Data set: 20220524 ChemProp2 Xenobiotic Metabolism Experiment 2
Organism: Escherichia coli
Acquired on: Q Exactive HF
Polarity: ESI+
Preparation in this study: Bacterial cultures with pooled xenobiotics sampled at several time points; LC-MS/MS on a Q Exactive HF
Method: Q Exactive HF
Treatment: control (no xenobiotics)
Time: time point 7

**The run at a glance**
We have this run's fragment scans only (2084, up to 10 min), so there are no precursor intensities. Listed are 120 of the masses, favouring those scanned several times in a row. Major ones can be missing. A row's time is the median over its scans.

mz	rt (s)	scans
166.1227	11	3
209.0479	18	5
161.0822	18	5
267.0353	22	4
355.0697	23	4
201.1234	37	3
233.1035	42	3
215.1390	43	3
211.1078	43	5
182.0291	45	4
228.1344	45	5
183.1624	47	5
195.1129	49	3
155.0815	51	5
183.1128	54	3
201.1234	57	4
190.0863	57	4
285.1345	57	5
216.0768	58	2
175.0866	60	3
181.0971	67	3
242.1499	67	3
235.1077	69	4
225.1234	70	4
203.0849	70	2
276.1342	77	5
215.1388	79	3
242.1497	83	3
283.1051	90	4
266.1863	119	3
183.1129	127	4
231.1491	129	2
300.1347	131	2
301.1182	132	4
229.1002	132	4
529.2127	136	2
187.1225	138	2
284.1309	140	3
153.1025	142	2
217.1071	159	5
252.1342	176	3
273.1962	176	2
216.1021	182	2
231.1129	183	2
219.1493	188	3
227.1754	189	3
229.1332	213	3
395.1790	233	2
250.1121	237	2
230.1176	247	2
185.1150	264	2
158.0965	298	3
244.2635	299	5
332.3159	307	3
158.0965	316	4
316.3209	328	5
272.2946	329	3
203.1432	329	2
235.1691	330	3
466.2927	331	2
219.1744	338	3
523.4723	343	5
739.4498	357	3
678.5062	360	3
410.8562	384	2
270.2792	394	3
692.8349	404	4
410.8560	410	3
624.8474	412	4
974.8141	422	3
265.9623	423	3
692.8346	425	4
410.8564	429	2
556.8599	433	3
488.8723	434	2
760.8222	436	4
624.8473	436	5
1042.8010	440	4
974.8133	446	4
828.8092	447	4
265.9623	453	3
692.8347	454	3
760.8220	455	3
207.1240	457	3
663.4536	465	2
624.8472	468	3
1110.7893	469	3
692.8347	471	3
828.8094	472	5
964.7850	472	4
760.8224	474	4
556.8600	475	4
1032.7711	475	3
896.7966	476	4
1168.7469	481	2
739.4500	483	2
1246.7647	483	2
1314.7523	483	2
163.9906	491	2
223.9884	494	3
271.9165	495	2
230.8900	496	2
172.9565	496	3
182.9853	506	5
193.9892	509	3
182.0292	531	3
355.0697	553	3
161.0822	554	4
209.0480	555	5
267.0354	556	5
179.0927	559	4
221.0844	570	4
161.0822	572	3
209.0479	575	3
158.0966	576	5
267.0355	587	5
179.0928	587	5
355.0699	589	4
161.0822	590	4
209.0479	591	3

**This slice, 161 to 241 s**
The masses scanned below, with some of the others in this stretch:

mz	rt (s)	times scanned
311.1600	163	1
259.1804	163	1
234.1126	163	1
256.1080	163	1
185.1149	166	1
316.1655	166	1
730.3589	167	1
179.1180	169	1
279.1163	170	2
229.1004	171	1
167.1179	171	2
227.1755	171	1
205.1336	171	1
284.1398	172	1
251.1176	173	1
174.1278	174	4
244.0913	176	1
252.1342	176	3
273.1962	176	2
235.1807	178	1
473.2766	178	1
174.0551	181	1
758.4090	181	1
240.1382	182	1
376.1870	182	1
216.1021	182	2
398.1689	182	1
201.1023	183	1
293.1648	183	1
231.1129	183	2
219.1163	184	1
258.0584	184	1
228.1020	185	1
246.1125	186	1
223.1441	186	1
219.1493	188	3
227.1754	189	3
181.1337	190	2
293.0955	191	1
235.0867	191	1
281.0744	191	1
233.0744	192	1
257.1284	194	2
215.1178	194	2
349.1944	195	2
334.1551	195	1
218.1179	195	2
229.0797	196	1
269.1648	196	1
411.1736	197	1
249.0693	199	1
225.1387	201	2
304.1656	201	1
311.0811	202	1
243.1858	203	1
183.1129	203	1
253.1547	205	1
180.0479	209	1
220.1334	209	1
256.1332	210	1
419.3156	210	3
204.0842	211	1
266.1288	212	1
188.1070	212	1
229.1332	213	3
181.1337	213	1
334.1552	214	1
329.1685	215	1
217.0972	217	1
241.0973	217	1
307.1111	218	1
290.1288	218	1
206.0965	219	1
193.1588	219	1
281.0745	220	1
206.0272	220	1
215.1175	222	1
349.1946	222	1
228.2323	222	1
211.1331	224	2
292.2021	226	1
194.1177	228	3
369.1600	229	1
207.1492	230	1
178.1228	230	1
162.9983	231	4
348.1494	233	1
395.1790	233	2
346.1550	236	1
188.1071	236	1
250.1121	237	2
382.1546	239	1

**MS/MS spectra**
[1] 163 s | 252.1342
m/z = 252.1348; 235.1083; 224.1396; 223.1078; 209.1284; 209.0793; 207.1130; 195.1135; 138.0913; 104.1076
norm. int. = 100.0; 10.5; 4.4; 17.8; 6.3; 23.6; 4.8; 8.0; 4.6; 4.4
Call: C12H18N3O3+; most likely C12H17N3O3 as [M+H]+. No structure assigned. Confidence 0.87.
Fragment ions:
  104.1076 C5H14NO+
  138.0913 C8H12NO+
  195.1135 C10H15N2O2+ loss of C2H3NO
  207.1130 C11H15N2O2+ loss of CH3NO
  209.0793 C9H11N3O3+•
  209.1284 C11H17N2O2+ loss of HNCO
  223.1078 C11H15N2O3+ loss of CH3N
  224.1396 C11H18N3O2+ loss of CO
  235.1083 C12H15N2O3+ loss of NH3
  252.1348 C12H18N3O3+ (precursor)

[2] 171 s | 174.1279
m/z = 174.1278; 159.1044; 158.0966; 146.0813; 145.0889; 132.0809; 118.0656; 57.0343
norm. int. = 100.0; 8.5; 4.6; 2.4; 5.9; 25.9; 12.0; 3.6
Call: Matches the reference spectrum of 2,2,4-Trimethyl-1,2-dihydroquinoline. Formula C12H15N, ion [M+H]+, structure CC1=CC(C)(C)Nc2ccccc21. Compound class: Organoheterocyclic compounds > Quinolines and derivatives.
Fragment ions:
  118.0656 C8H8N+ loss of C4H8
  132.0809 C9H10N+ loss of C3H6
  145.0889 C10H11N+•
  158.0966 C11H12N+ loss of CH4
  159.1044 C11H13N+•
  174.1278 C12H16N+ (precursor)

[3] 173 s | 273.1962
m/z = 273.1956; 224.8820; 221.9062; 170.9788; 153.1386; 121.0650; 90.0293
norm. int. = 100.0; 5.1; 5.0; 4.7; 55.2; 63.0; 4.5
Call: Composition C17H25N2O+; not identified further. Confidence 0.99.
Fragment ions:
  121.0650 C8H9O+
  153.1386 C9H17N2+
  273.1956 C17H25N2O+ (precursor)

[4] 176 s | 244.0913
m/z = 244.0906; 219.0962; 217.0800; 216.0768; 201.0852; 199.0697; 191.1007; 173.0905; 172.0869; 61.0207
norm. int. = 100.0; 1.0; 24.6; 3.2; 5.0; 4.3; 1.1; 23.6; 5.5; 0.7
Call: Tentative composition C12H11N4O2+. What was isolated is the M+1 isotope of that ion.

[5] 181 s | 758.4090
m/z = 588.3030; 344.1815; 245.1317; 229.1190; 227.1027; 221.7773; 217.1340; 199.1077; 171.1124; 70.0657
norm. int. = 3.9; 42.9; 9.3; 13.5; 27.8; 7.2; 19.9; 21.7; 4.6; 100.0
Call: C37H56N7O10+; most likely C37H55N7O10 as [M+H]+. No structure assigned. Confidence 0.99. Class: Carboxylic acids and derivatives.
Fragment ions:
  70.0657 C4H8N+
  171.1124 C8H15N2O2+
  199.1077 C9H15N2O3+
  217.1340 C13H17N2O+
  227.1027 C10H15N2O4+
  344.1815 C15H26N3O6+
Candidates for C37H55N7O10 [M+H]+, with the chance of each:
  CC(NC(=O)C(N)C(C)C)C(=O)N1CCCC1C(=O)NC(Cc1ccccc1)C(=O)N1CCCC1C(=O)NC(CCC(=O)O)C(=O)NC(C(=O)O)C(C)C (in silico), p=0.19
  other, p=0.81

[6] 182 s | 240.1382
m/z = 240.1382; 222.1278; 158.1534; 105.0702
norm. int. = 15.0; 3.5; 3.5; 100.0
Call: Composition C16H18NO+; not identified further. Confidence 0.98.
Fragment ions:
  105.0702 C8H9+
  240.1382 C16H18NO+ (precursor)

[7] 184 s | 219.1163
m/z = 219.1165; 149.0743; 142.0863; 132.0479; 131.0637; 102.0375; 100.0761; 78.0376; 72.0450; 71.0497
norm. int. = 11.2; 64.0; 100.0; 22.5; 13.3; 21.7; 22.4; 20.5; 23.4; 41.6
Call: C9H19N2O2S+; most likely C9H18N2O2S as [M+H]+. No structure assigned. Confidence 0.98.
Fragment ions:
  71.0497 C4H7O+
  72.0450 C3H6NO+
  78.0376 C2H8NS+
  100.0761 C5H10NO+
  102.0375 C4H8NS+
  131.0637 C5H11N2S+ loss of C4H8O2
  132.0479 C5H10NOS+ loss of C4H9NO
  142.0863 C7H12NO2+ loss of C2H7NS
  149.0743 C5H13N2OS+ loss of C4H6O
  219.1165 C9H19N2O2S+ (precursor)
Candidates for C9H18N2O2S [M+H]+, with the chance of each:
  CC(C)C(=O)NCCC(=O)NCCS (in silico), p=0.16
  N-[3-oxo-3-(2-sulfanylethylamino)propyl]butanamide, CCCC(=O)NCCC(=O)NCCS, p=0.08
  other, p=0.76

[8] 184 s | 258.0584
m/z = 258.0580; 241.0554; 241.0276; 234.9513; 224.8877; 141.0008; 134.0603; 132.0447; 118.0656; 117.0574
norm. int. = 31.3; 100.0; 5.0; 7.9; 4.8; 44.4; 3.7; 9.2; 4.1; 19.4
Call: C14H12NO2S+; most likely C14H11NO2S as [M+H]+. No structure assigned. Confidence 0.92. Class: Indoles and derivatives.
Fragment ions:
  117.0574 C8H7N+•
  118.0656 C8H8N+
  132.0447 C8H6NO+
  141.0008 C6H5O2S+
  241.0554 C14H11NOS+•
  258.0580 C14H12NO2S+ (precursor)
Candidates for C14H11NO2S [M+H]+, with the chance of each:
  O=S(c1ccc(O)cc1)c1c[nH]c2ccccc12 (in silico), p=0.21
  other, p=0.79

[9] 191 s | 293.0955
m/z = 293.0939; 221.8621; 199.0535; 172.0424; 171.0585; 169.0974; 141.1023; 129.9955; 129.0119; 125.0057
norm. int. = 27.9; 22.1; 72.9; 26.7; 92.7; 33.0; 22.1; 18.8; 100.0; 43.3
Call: C14H17N2O3S+; most likely C14H16N2O3S as [M+H]+. No structure assigned. Confidence 0.74.
Fragment ions:
  125.0057 C6H5OS+
  129.0119 C4H5N2OS+
  129.9955 C4H4NO2S+
  141.1023 C7H13N2O+
  169.0974 C8H13N2O2+
  171.0585 C7H11N2OS+
  172.0424 C7H10NO2S+
  199.0535 C8H11N2O2S+ loss of C6H6O
  293.0939 C14H17N2O3S+ (precursor)

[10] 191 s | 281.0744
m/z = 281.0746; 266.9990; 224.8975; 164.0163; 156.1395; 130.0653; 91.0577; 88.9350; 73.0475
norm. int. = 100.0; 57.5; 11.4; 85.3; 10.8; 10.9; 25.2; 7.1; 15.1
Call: Likely siloxane background ion. Confidence 0.51.

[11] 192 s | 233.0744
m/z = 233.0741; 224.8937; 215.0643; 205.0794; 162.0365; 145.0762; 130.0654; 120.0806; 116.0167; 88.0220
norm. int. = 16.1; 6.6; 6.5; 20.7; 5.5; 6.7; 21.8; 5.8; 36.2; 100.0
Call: C12H13N2OS+; most likely C12H12N2OS as [M+H]+. No structure assigned. Confidence 0.97.
Fragment ions:
  88.0220 C3H6NS+
  116.0167 C4H6NOS+
  120.0806 C8H10N+
  130.0654 C9H8N+
  145.0762 C9H9N2+ loss of C3H4OS
  162.0365 C9H8NS+ loss of C3H5NO
  205.0794 C11H13N2S+ loss of CO
  215.0643 C12H11N2S+ loss of H2O
  233.0741 C12H13N2OS+ (precursor)
Candidates for C12H12N2OS [M+H]+, with the chance of each:
  O=C1NCCSC1c1c[nH]c2ccccc12 (in silico), p=0.08
  O=C1SCCNC1c1c[nH]c2ccccc12 (in silico), p=0.05
  O=CN1CCSC1c1c[nH]c2ccccc12 (in silico), p=0.04
  other, p=0.83

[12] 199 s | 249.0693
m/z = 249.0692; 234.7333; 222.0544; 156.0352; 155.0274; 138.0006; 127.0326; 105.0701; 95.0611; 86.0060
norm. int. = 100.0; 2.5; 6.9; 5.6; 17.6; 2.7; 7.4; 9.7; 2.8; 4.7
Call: C12H13N2O2S+; most likely C12H12N2O2S as [M+H]+. No structure assigned. Confidence 0.72.
Fragment ions:
  86.0060 C3H4NS+
  95.0611 C5H7N2+
  105.0701 C8H9+
  127.0326 C5H7N2S+
  138.0006 C6H4NOS+
  155.0274 C6H7N2OS+ loss of C6H6O
  156.0352 C6H8N2OS+•
  249.0692 C12H13N2O2S+ (precursor)

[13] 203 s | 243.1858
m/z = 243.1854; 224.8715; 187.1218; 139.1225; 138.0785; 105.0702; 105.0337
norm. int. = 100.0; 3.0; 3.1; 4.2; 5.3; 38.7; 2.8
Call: C16H23N2+; most likely C16H22N2 as [M+H]+. No structure assigned. Confidence 0.91.
Fragment ions:
  105.0702 C8H9+
  139.1225 C8H15N2+
  243.1854 C16H23N2+ (precursor)

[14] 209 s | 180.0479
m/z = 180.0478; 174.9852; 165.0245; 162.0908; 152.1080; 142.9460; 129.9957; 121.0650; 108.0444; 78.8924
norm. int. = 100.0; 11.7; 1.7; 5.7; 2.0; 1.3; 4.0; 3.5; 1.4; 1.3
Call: Tentative composition C9H10NOS+.

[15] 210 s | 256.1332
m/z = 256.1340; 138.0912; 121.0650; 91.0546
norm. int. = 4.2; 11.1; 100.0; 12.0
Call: Tentatively N-[2-(4-hydroxyphenyl)ethyl]-2-phenylacetamide, O=C(Cc1ccccc1)NCCc1ccc(O)cc1 (C16H17NO2, [M+H]+). Confidence 0.68.
Fragment ions:
  91.0546 C7H7+
  121.0650 C8H9O+
  138.0912 C8H12NO+
  256.1340 C16H18NO2+ (precursor)
Candidates for C16H17NO2 [M+H]+, with the chance of each:
  N-[2-(4-hydroxyphenyl)ethyl]-2-phenylacetamide, O=C(Cc1ccccc1)NCCc1ccc(O)cc1, p=0.68
  other, p=0.32

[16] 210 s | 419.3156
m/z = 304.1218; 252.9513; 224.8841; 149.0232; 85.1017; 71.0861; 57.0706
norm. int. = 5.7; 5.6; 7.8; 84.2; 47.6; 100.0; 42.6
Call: C26H43O4+; most likely C26H42O4 as [M+H]+. No structure assigned. Confidence 0.98. Class: Benzene and substituted derivatives.
Fragment ions:
  57.0706 C4H9+
  71.0861 C5H11+
  85.1017 C6H13+
  149.0232 C8H5O3+

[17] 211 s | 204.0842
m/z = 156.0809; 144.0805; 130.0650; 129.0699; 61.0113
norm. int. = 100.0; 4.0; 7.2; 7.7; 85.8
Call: C12H14NS+; most likely C12H13NS as [M+H]+. No structure assigned. Confidence 0.88.
Fragment ions:
  61.0113 C2H5S+
  129.0699 C10H9+ loss of C2H5NS
  130.0650 C9H8N+ loss of C3H6S
  156.0809 C11H10N+ loss of CH4S

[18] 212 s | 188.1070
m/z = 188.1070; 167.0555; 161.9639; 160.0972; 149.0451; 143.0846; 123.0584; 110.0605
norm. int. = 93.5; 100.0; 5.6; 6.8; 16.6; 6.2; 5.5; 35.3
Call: C12H14NO+; most likely C12H13NO as [M+H]+. No structure assigned.

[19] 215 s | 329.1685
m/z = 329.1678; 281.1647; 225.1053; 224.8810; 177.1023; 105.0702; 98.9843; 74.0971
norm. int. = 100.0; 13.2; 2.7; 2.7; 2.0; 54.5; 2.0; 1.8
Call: C19H25N2OS+; most likely C19H24N2OS as [M+H]+. No structure assigned. Confidence 0.82.
Fragment ions:
  105.0702 C8H9+
  225.1053 C11H17N2OS+
  281.1647 C18H21N2O+ loss of CH4S
  329.1678 C19H25N2OS+ (precursor)

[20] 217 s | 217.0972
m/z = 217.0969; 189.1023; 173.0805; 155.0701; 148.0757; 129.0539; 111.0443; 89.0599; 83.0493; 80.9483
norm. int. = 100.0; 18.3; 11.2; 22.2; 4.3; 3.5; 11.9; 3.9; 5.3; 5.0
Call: C12H13N2O2+; most likely C12H12N2O2 as [M+H]+. No structure assigned. Confidence 0.93.
Fragment ions:
  83.0493 C5H7O+
  111.0443 C6H7O2+
  148.0757 C9H10NO+ loss of C3H3NO
  189.1023 C11H13N2O+ loss of CO
  217.0969 C12H13N2O2+ (precursor)

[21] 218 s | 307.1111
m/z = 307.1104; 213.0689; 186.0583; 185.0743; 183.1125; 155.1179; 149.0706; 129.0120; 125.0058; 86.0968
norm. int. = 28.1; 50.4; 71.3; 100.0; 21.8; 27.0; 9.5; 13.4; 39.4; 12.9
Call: Candidate ion formulas, none certain: C15H19N2O3S+ 0.72. Top candidate: [M+H]+ of C15H18N2O3S. Assuming C15H19N2O3S+: fragments: 213.0689 C9H13N2O2S+, 186.0583 C8H12NO2S+, 185.0743 C8H13N2OS+, 183.1125 C9H15N2O2+, 155.1179 C8H15N2O+, 149.0706 C8H9N2O+, 129.0120 C4H5N2OS+, 125.0058 C6H5OS+, 86.0968 C5H12N+.

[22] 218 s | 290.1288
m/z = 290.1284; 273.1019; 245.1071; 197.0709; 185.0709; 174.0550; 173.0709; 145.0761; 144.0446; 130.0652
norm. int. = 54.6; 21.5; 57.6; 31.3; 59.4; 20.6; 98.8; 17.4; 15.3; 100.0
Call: Composition C18H16N3O+; not identified further. Confidence 1.00.
Fragment ions:
  130.0652 C9H8N+
  144.0446 C9H6NO+
  145.0761 C9H9N2+
  173.0709 C10H9N2O+
  185.0709 C11H9N2O+
  197.0709 C12H9N2O+ loss of C6H7N
  245.1071 C17H13N2+ loss of CH3NO
  273.1019 C18H13N2O+ loss of NH3
  290.1284 C18H16N3O+ (precursor)
Candidates for C18H15N3O [M+H]+, with the chance of each:
  2,2-bis(1H-indol-3-yl)acetamide, NC(=O)C(c1c[nH]c2ccccc12)c1c[nH]c2ccccc12, p=0.13
  O=C1CC2c3ccccc3NC2c2[nH]c3ccccc3c2N1, p=0.07
  O=C(NCc1c[nH]c2ccccc12)c1cc2ccccc2[nH]1 (in silico), p=0.05
  3-(1H-indol-3-ylmethyl)-1,3-dihydro-1,4-benzodiazepin-2-one, O=C1Nc2ccccc2C=NC1Cc1c[nH]c2ccccc12, p=0.04
  other, p=0.71

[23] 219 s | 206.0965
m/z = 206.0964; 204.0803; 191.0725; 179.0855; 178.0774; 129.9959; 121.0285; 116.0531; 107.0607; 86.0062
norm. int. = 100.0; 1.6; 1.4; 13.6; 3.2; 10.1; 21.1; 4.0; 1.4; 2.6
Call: Mass differences fit HCN to 179.0855.

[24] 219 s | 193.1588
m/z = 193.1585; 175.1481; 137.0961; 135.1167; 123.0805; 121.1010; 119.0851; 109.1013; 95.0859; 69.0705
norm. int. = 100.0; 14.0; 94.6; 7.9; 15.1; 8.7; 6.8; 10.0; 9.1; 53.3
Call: Tentatively Ionone, CC(=O)C=CC1C(C)=CCCC1(C)C (C13H20O, [M+H]+). Confidence 0.55.
Fragment ions:
  69.0705 C5H9+
  95.0859 C7H11+ loss of C6H10O
  109.1013 C8H13+ loss of C5H8O
  119.0851 C9H11+ loss of C4H10O
  121.1010 C9H13+ loss of C4H8O
  123.0805 C8H11O+ loss of C5H10
  135.1167 C10H15+ loss of C3H6O
  137.0961 C9H13O+ loss of C4H8
  175.1481 C13H19+ loss of H2O
  193.1585 C13H21O+ (precursor)
Candidates for C13H20O [M+H]+, with the chance of each:
  Ionone, CC(=O)C=CC1C(C)=CCCC1(C)C, p=0.55
  Cycloionone, CC1=CC=C2C(C)(C)CCCC2(C)O1, p=0.06
  other, p=0.39

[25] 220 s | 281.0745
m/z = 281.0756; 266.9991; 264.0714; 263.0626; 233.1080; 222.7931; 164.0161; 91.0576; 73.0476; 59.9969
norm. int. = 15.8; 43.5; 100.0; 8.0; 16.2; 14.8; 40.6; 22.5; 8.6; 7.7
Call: C16H13N2OS+; most likely C16H12N2OS as [M+H]+. No structure assigned. Confidence 0.94.
Fragment ions:
  164.0161 C8H6NOS+
  233.1080 C16H13N2+ loss of OS
  264.0714 C16H12N2S+•
  281.0756 C16H13N2OS+ (precursor)
Candidates for C16H12N2OS [M+H]+, with the chance of each:
  3-(1H-indol-3-ylsulfinyl)-1H-indole, O=S(c1c[nH]c2ccccc12)c1c[nH]c2ccccc12, p=0.34
  2-(1H-indol-2-ylsulfinyl)-1H-indole, O=S(c1cc2ccccc2[nH]1)c1cc2ccccc2[nH]1, p=0.10
  other, p=0.56

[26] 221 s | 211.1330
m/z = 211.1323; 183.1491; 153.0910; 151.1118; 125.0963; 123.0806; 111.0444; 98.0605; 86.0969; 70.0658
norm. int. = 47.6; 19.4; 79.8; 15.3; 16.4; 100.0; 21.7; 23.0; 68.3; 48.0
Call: Mass differences fit C2H4O2 to 151.1118. Small ions: 151.1118 C10H15O+, 125.0963 C8H13O+, 123.0806 C8H11O+, 111.0444 C6H7O2+, 86.0969 C5H12N+.

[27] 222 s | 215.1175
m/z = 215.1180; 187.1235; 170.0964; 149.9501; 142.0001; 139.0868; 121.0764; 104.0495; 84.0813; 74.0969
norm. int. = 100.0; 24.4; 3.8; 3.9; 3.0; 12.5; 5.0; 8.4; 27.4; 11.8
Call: C13H15N2O+; most likely C13H14N2O as [M+H]+. No structure assigned. A better scan would help confirm this. Confidence 0.91.
Fragment ions:
  84.0813 C5H10N+
  104.0495 C7H6N+
  121.0764 C7H9N2+ loss of C6H6O
  139.0868 C7H11N2O+ loss of C6H4
  170.0964 C12H12N+ loss of CH3NO
  187.1235 C12H15N2+ loss of CO
  215.1180 C13H15N2O+ (precursor)
Candidates for C13H14N2O [M+H]+, with the chance of each:
  4-[(5,6-dimethylpyrazin-2-yl)methyl]phenol, Cc1ncc(Cc2ccc(O)cc2)nc1C, p=0.15
  Cc1cnc(C)c(Cc2ccc(O)cc2)n1 (in silico), p=0.04
  other, p=0.81

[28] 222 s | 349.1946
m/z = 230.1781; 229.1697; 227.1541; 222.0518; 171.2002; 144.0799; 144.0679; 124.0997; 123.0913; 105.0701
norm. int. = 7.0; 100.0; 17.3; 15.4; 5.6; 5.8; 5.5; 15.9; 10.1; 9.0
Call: Small ions: 105.0701 C8H9+. Candidate ion formulas, none certain: C19H29N2O2S+ 0.19.

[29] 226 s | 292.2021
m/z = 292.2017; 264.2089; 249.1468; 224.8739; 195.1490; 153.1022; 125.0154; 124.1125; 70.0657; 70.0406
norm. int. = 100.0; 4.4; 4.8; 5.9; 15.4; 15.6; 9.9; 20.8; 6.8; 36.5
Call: Small ions: 153.1022 C8H13N2O+, 124.1125 C8H14N+, 70.0657 C4H8N+.

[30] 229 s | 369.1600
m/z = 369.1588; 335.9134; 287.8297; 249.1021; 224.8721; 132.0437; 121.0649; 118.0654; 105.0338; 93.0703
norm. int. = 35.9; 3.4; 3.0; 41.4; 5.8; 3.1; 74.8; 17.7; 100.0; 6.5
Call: Candidate ion formulas, none certain: C24H21N2O2+ 0.78. Top candidate: [M+H]+ of C24H20N2O2. Assuming C24H21N2O2+: peaks explained: 249.1021 C16H13N2O+, 121.0649 C8H9O+, 118.0654 C8H8N+, 105.0338 C7H5O+, 93.0703 C7H9+.

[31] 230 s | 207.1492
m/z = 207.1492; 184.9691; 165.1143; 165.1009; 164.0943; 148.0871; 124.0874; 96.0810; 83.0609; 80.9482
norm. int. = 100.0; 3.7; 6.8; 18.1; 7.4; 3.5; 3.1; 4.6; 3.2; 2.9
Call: Tentative composition C12H19N2O+.

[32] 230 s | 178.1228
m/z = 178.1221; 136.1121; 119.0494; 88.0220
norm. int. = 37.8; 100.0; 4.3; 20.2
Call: C11H16NO+; most likely C11H15NO as [M+H]+. No structure assigned. Confidence 0.82.
Fragment ions:
  119.0494 C8H7O+ loss of C3H9N
  136.1121 C9H14N+ loss of C2H2O
  178.1221 C11H16NO+ (precursor)

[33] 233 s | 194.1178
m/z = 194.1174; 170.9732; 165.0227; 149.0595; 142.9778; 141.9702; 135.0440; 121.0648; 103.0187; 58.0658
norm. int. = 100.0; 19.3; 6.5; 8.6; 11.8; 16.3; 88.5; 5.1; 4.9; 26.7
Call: C11H16NO2+; most likely C11H15NO2 as [M+H]+. No structure assigned. A better scan would help confirm this. Confidence 0.87.
Fragment ions:
  58.0658 C3H8N+
  121.0648 C8H9O+ loss of C3H7NO
  135.0440 C8H7O2+ loss of C3H9N
  149.0595 C9H9O2+ loss of C2H7N
  194.1174 C11H16NO2+ (precursor)
Candidates for C11H15NO2 [M+H]+, with the chance of each:
  1,3-Benzodioxolylbutanamine, CCC(N)Cc1ccc2c(c1)OCO2, p=0.07
  CNC(C)Cc1cccc(C(=O)O)c1 (in silico), p=0.03
  other, p=0.90

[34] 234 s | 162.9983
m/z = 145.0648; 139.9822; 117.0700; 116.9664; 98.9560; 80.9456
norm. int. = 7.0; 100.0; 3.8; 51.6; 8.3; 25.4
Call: Likely inorganic or metal-containing ion. Confidence 0.80.

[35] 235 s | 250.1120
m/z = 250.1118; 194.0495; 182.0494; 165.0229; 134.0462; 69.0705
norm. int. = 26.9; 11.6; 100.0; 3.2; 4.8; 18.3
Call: Tentatively N-(3-methylbut-2-enyl)-2-methylsulfanyl-7H-purin-6-amine, CSc1nc(NCC=C(C)C)c2[nH]cnc2n1 (C11H15N5S, [M+H]+). Confidence 0.62.
Fragment ions:
  69.0705 C5H9+
  134.0462 C5H4N5+
  182.0494 C6H8N5S+ loss of C5H8
  194.0495 C7H8N5S+ loss of C4H8
  250.1118 C11H16N5S+ (precursor)
Candidates for C11H15N5S [M+H]+, with the chance of each:
  N-(3-methylbut-2-enyl)-2-methylsulfanyl-7H-purin-6-amine, CSc1nc(NCC=C(C)C)c2[nH]cnc2n1, p=0.62
  other, p=0.38

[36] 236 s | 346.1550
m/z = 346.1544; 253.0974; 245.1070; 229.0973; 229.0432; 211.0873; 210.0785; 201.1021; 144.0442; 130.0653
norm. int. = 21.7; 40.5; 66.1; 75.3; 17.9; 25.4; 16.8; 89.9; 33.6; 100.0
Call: C21H20N3O2+; most likely C21H19N3O2 as [M+H]+. No structure assigned. Confidence 0.91.
Fragment ions:
  130.0653 C9H8N+
  144.0442 C9H6NO+
  201.1021 C12H13N2O+
  210.0785 C13H10N2O+•
  211.0873 C13H11N2O+
  229.0973 C13H13N2O2+
  245.1070 C17H13N2+
  253.0974 C15H13N2O2+ loss of C6H7N
  346.1544 C21H20N3O2+ (precursor)

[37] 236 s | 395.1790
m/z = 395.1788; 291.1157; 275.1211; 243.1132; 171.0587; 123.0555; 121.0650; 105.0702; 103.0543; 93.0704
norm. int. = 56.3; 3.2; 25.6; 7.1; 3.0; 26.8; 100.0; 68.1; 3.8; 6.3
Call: Composition C23H27N2O2S+; not identified further. Confidence 0.98.
Fragment ions:
  93.0704 C7H9+
  105.0702 C8H9+
  121.0650 C8H9O+
  123.0555 C6H7N2O+
  243.1132 C14H15N2O2+
  275.1211 C15H19N2OS+
  395.1788 C23H27N2O2S+ (precursor)

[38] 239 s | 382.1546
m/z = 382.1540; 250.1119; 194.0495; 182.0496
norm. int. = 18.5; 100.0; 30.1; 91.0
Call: [M+H]+ of C16H23N5O4S, probably CSc1nc(NCC=C(C)C)c2ncn(C3OC(CO)C(O)C3O)c2n1. Confidence 0.78. Class: Purine nucleosides.
Fragment ions:
  182.0496 C6H8N5S+
  194.0495 C7H8N5S+
  250.1119 C11H16N5S+ (*n1cnc2c(NCC=C(C)C)nc(SC)nc21)
  382.1540 C16H24N5O4S+ (precursor)
Candidates for C16H23N5O4S [M+H]+, with the chance of each:
  CSc1nc(NCC=C(C)C)c2ncn(C3OC(CO)C(O)C3O)c2n1, p=0.78
  other, p=0.22

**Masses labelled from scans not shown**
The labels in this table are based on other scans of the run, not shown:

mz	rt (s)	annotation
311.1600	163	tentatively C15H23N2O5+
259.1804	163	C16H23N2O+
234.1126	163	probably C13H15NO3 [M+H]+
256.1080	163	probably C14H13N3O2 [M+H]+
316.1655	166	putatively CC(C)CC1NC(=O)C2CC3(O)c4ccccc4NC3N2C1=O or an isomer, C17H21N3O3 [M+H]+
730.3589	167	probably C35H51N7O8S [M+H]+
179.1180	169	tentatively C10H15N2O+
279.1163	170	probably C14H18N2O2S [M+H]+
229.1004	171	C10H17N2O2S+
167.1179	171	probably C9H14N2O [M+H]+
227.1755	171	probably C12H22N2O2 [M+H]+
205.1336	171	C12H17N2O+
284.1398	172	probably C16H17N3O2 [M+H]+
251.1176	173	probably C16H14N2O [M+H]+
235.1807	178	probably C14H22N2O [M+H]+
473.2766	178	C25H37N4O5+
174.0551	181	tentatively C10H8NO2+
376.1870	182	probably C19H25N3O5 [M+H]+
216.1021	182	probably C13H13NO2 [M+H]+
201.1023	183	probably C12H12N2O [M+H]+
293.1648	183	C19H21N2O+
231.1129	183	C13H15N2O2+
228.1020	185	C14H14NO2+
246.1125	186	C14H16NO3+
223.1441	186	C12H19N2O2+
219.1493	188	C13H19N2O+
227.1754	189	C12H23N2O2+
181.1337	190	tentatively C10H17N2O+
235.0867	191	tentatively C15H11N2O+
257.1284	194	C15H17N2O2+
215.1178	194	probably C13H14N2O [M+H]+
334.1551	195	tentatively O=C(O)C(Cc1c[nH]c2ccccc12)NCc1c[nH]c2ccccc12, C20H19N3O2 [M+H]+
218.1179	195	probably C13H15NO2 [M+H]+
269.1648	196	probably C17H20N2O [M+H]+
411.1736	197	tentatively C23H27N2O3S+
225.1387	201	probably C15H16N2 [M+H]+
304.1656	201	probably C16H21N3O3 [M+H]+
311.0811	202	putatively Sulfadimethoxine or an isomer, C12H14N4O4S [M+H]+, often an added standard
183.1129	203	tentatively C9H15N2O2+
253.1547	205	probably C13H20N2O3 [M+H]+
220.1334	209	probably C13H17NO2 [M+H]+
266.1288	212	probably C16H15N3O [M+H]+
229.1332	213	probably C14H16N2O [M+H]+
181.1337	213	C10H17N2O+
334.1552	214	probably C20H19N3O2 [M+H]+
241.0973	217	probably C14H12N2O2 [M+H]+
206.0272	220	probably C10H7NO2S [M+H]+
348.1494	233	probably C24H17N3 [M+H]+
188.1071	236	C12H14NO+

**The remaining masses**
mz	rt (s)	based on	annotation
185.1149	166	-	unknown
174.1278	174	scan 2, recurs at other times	putatively 2,2,4-Trimethyl-1,2-dihydroquinoline, C12H15N [M+H]+, usually a lab contaminant (perhaps background, or a peak's tail)
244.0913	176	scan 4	perhaps an isotope peak of C12H11N4O2+
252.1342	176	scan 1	probably C12H17N3O3 [M+H]+
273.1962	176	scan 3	C17H25N2O+
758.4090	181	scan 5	probably C37H55N7O10 [M+H]+
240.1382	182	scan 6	C16H18NO+
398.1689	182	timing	probably [M+Na]+ of the molecule that gives 376.1870 (C19H25N3O5)
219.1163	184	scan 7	probably C9H18N2O2S [M+H]+
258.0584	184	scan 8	probably C14H11NO2S [M+H]+
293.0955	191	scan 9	probably C14H16N2O3S [M+H]+
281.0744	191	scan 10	probably a siloxane background ion
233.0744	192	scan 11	probably C12H12N2OS [M+H]+
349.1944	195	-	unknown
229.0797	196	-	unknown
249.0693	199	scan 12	probably C12H12N2O2S [M+H]+
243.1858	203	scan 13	probably C16H22N2 [M+H]+
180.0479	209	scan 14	tentatively C9H10NOS+
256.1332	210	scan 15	tentatively N-[2-(4-hydroxyphenyl)ethyl]-2-phenylacetamide, C16H17NO2 [M+H]+
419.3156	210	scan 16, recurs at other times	probably C26H42O4 [M+H]+ (perhaps background, or a peak's tail)
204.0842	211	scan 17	probably C12H13NS [M+H]+
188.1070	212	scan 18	probably C12H13NO [M+H]+
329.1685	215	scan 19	probably C19H24N2OS [M+H]+
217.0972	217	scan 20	probably C12H12N2O2 [M+H]+
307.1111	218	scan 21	unknown
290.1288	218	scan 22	C18H16N3O+
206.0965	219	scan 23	unknown
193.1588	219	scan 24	tentatively Ionone, C13H20O [M+H]+
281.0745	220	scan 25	probably C16H12N2OS [M+H]+
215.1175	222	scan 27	probably C13H14N2O [M+H]+
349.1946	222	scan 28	unknown
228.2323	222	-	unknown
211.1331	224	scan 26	unknown
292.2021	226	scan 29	unknown
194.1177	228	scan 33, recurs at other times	probably C11H15NO2 [M+H]+ (perhaps background, or a peak's tail)
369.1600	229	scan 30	unknown
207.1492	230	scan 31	tentatively C12H19N2O+
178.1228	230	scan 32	probably C11H15NO [M+H]+
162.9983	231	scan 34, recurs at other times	probably an inorganic or metal-containing ion (perhaps background, or a peak's tail)
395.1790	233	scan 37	C23H27N2O2S+
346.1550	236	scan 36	probably C21H19N3O2 [M+H]+
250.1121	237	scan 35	tentatively N-(3-methylbut-2-enyl)-2-methylsulfanyl-7H-purin-6-amine, C11H15N5S [M+H]+
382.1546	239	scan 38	likely CSc1nc(NCC=C(C)C)c2ncn(C3OC(CO)C(O)C3O)c2n1, C16H23N5O4S [M+H]+

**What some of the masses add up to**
- At 182 s, 2 masses probably come from one molecule, C19H25N3O5: 376.1870 [M+H]+ and 398.1689 [M+Na]+.